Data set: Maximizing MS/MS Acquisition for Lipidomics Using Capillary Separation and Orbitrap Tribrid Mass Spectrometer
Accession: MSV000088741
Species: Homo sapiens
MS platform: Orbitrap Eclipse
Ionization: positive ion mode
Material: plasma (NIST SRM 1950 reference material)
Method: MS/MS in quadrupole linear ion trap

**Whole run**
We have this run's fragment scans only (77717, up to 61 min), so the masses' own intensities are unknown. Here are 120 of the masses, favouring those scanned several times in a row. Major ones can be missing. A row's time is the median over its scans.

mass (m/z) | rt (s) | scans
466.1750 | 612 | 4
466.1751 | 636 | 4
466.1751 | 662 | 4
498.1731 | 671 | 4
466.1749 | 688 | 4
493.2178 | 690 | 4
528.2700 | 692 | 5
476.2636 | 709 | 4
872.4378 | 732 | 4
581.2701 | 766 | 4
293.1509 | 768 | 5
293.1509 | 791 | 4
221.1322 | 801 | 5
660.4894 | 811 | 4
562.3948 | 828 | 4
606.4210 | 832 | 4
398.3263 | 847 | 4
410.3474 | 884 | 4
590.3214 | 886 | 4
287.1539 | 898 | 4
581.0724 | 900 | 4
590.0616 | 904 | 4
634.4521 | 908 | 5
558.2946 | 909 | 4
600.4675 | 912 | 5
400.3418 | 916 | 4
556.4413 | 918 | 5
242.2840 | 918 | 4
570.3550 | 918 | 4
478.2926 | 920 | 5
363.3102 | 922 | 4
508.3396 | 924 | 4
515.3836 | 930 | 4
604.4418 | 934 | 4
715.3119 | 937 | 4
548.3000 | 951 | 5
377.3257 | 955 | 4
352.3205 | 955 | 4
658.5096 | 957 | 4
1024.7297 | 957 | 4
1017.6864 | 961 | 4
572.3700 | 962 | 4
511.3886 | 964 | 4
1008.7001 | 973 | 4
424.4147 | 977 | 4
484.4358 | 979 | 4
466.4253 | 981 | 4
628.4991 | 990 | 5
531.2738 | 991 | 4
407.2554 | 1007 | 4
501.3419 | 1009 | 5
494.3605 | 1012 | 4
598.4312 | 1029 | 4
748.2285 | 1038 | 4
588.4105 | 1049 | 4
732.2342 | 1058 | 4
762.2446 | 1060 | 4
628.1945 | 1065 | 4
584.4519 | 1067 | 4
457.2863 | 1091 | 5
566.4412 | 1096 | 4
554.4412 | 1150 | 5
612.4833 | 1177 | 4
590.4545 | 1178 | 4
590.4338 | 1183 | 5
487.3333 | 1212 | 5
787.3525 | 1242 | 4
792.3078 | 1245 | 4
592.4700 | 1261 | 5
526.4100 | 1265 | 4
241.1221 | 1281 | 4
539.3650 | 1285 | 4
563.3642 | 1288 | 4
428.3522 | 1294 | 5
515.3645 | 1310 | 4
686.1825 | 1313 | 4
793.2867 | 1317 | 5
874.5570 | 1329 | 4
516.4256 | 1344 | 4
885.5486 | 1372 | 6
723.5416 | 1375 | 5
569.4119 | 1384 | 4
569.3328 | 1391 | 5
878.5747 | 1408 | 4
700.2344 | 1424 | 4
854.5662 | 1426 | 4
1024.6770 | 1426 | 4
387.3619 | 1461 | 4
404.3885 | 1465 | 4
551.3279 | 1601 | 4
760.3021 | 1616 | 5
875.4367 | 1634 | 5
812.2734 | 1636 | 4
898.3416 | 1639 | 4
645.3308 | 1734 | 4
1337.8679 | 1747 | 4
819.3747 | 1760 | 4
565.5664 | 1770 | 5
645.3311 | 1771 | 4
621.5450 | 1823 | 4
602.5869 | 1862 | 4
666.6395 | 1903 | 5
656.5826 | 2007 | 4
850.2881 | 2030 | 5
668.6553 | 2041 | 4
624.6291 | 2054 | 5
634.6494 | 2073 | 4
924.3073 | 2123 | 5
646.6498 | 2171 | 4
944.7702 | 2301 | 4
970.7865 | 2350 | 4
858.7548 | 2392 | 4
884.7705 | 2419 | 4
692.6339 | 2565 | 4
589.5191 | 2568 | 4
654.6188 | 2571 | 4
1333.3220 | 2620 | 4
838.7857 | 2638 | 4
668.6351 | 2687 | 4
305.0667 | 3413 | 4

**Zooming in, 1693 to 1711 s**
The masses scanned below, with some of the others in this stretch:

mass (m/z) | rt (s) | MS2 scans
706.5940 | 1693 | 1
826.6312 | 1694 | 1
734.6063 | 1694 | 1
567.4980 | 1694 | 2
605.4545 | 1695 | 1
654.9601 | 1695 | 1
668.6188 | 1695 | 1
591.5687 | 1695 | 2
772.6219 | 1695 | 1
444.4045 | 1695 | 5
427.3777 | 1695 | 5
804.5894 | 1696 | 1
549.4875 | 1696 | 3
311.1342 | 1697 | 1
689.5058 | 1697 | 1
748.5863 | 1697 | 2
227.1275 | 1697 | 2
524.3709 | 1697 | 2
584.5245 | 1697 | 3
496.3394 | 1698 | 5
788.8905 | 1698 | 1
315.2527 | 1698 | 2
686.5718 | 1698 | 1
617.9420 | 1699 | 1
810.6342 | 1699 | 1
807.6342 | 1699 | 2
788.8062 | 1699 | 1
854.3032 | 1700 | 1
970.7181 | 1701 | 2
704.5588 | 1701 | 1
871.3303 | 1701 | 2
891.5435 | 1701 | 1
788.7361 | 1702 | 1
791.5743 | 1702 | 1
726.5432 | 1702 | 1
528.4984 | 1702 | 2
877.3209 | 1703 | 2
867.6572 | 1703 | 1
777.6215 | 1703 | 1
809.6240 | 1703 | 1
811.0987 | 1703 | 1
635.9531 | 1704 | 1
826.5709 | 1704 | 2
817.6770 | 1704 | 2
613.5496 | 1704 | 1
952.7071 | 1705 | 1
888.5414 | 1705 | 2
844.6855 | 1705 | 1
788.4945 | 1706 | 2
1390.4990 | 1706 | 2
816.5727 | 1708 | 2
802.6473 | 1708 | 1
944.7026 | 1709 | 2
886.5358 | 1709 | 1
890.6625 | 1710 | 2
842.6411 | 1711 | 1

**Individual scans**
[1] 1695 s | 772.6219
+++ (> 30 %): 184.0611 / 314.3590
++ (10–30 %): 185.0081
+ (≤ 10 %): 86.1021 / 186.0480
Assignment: Tentative composition C44H87NO7P+.

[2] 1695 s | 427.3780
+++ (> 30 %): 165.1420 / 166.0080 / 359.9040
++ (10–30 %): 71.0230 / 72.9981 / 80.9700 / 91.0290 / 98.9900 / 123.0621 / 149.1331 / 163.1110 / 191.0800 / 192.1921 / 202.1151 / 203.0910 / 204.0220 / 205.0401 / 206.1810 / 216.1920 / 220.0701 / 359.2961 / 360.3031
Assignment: Composition C26H51O4+; not identified further. A better scan would help confirm this. Some main peaks are unassigned, so the spectrum may be mixed.

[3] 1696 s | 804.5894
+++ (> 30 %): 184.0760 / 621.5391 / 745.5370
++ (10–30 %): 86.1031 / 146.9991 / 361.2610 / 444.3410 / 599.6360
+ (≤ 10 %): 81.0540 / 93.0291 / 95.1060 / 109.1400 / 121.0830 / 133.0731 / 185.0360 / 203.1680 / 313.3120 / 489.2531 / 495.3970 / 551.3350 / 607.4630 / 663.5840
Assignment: Tentative composition C47H83NO7P+.
Peaks:
- 184.0760: C12H10NO+
- 185.0360: C8H10O3P+
- 361.2610: C22H35NO3+•
- 621.5391: C46H69+
- 745.5370: C44H76NO6P+•

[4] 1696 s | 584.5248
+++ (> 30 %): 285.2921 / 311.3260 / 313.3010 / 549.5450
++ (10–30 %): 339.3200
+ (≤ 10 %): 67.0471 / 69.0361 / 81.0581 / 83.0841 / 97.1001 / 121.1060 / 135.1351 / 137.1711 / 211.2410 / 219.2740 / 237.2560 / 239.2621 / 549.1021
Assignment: Tentative composition C35H70NO5+. Some main peaks are unassigned, so the spectrum may be mixed.

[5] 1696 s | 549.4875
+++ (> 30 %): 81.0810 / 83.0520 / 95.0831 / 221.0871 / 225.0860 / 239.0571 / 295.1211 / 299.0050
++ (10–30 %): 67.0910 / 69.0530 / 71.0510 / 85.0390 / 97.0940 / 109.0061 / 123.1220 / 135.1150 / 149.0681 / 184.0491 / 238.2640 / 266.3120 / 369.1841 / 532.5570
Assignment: Tentative composition C35H65O4+. Some main peaks are unassigned, so the spectrum may be mixed.

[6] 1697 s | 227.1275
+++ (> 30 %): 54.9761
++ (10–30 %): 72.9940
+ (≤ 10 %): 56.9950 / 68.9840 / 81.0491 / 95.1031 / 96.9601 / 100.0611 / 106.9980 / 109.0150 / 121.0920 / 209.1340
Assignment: Composition C12H19O4+; not identified further. A better scan would help confirm this. Some main peaks are unassigned, so the spectrum may be mixed.

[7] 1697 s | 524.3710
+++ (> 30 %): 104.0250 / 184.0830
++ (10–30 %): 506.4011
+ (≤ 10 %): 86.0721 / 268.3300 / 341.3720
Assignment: Tentative composition C26H55NO7P+. A better scan would help confirm this.

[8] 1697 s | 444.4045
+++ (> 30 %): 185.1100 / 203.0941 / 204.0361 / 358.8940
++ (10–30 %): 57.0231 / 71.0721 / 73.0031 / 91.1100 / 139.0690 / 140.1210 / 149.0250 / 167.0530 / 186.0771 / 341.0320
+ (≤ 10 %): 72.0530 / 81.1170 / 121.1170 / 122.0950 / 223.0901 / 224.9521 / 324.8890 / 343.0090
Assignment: Tentative composition C26H54NO4+. Some main peaks are unassigned, so the spectrum may be mixed.

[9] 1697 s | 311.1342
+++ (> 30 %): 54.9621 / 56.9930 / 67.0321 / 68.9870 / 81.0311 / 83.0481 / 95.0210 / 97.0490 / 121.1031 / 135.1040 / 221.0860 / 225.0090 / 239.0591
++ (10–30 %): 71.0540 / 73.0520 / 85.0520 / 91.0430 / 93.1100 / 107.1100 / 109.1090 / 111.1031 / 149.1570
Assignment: Likely metal adduct ion. A better scan would help confirm this.

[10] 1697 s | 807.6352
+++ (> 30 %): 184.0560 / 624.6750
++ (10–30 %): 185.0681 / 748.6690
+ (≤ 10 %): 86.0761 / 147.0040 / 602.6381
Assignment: Composition C45H89N2NaO6P+; not identified further. A better scan would help confirm this. Some main peaks are unassigned, so the spectrum may be mixed.

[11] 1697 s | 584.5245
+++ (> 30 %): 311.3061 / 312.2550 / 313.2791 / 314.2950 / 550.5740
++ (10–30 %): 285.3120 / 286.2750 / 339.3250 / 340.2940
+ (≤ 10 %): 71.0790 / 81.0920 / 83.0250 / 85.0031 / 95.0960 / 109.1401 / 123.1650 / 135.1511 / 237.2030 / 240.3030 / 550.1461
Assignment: Tentative composition C35H70NO5+.

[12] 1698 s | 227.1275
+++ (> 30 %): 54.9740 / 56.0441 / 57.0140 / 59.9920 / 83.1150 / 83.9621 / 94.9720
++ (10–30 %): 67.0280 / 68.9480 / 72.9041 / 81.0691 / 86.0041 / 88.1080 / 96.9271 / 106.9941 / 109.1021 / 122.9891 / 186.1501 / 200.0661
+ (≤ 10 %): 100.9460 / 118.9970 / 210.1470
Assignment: Tentative composition C12H19O4+. A better scan would help confirm this. Some main peaks are unassigned, so the spectrum may be mixed.

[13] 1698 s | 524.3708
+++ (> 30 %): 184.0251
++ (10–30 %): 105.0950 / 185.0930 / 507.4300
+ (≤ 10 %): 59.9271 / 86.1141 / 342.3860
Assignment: Composition C26H55NO7P+; not identified further. A better scan would help confirm this.

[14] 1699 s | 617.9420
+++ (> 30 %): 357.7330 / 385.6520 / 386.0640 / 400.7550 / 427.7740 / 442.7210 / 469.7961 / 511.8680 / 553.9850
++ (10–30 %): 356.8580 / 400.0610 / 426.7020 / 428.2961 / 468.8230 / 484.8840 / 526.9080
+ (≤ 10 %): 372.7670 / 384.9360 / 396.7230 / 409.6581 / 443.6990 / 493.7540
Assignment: Likely inorganic or metal-containing ion.

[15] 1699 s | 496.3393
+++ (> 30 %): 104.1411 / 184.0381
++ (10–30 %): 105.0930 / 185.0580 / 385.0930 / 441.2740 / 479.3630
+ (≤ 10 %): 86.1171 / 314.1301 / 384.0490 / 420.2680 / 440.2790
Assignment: Tentative composition C24H51NO7P+. A better scan would help confirm this. Some main peaks are unassigned, so the spectrum may be mixed.

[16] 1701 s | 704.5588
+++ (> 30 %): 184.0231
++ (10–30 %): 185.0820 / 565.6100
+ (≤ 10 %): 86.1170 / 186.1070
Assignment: Tentative composition C39H79NO7P+.

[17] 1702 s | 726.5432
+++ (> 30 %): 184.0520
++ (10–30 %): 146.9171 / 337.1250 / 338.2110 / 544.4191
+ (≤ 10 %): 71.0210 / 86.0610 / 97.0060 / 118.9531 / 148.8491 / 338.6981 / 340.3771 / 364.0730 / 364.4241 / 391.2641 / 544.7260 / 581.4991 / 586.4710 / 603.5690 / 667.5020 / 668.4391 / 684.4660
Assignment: Tentative composition C41H77NO7P+.
Peaks:
- 118.9531: C2O4P+
- 338.2110: C22H28NO2+
- 603.5690: C40H75O3+

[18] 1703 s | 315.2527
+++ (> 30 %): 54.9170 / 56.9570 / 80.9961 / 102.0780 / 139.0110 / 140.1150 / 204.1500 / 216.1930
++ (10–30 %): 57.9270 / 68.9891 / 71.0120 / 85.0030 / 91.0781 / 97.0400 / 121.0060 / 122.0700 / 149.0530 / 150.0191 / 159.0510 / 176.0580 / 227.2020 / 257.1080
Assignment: No confident match or formula.

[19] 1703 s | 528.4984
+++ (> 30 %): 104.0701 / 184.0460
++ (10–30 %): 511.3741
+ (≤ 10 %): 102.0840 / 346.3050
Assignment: Tentative composition C32H66NO4+. A better scan would help confirm this. Some main peaks are unassigned, so the spectrum may be mixed.

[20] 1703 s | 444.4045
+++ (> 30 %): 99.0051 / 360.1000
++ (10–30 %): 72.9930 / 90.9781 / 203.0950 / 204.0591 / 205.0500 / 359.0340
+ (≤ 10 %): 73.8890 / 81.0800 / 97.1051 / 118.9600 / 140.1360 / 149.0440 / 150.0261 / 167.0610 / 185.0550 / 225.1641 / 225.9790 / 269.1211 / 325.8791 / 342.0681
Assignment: Tentative composition C26H54NO4+. Some main peaks are unassigned, so the spectrum may be mixed.

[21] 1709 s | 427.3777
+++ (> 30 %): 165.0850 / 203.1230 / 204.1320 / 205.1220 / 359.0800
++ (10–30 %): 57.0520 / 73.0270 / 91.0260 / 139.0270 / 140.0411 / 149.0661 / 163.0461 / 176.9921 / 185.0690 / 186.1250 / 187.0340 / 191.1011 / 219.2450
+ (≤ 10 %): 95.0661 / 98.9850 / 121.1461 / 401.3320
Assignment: Composition C26H51O4+; not identified further. A better scan would help confirm this. Some main peaks are unassigned, so the spectrum may be mixed.

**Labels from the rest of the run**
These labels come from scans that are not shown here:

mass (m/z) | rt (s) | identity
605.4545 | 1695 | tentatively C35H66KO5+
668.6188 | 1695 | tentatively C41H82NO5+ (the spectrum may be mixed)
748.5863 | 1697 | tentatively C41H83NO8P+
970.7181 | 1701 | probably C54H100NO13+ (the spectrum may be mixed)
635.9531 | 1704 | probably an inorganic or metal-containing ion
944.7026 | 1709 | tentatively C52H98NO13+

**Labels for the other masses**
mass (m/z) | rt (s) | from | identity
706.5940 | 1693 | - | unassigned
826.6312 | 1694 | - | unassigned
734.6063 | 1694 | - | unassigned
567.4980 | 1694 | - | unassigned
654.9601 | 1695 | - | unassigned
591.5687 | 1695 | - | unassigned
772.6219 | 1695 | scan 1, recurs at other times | tentatively C44H87NO7P+ (perhaps background, or a peak's tail)
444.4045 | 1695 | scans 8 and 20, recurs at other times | tentatively C26H54NO4+ (the spectrum may be mixed) (perhaps background, or a peak's tail)
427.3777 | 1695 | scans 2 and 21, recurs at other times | probably C26H51O4+ (the spectrum may be mixed) (perhaps background, or a peak's tail)
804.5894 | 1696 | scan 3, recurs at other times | tentatively C47H83NO7P+ (perhaps background, or a peak's tail)
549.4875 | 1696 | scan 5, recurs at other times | tentatively C35H65O4+ (the spectrum may be mixed) (perhaps background, or a peak's tail)
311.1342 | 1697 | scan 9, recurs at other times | probably a metal adduct ion (perhaps background, or a peak's tail)
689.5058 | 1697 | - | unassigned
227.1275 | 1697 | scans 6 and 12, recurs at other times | probably C12H19O4+ (the spectrum may be mixed) (perhaps background, or a peak's tail)
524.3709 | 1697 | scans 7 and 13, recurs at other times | tentatively C26H55NO7P+ (perhaps background, or a peak's tail)
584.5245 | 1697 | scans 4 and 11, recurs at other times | tentatively C35H70NO5+ (the spectrum may be mixed) (perhaps background, or a peak's tail)
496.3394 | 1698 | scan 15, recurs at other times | tentatively C24H51NO7P+ (the spectrum may be mixed) (perhaps background, or a peak's tail)
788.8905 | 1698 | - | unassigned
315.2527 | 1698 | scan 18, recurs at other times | unassigned (perhaps background, or a peak's tail)
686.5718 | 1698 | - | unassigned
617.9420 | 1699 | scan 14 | probably an inorganic or metal-containing ion
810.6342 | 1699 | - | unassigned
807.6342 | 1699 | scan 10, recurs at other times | probably C45H89N2NaO6P+ (the spectrum may be mixed) (perhaps background, or a peak's tail)
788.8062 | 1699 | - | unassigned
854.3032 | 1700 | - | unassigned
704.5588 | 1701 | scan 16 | tentatively C39H79NO7P+
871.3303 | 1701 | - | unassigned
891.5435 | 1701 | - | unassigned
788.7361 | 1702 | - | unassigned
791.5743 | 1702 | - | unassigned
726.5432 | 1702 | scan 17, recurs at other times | tentatively C41H77NO7P+ (perhaps background, or a peak's tail)
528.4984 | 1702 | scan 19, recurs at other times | tentatively C32H66NO4+ (the spectrum may be mixed) (perhaps background, or a peak's tail)
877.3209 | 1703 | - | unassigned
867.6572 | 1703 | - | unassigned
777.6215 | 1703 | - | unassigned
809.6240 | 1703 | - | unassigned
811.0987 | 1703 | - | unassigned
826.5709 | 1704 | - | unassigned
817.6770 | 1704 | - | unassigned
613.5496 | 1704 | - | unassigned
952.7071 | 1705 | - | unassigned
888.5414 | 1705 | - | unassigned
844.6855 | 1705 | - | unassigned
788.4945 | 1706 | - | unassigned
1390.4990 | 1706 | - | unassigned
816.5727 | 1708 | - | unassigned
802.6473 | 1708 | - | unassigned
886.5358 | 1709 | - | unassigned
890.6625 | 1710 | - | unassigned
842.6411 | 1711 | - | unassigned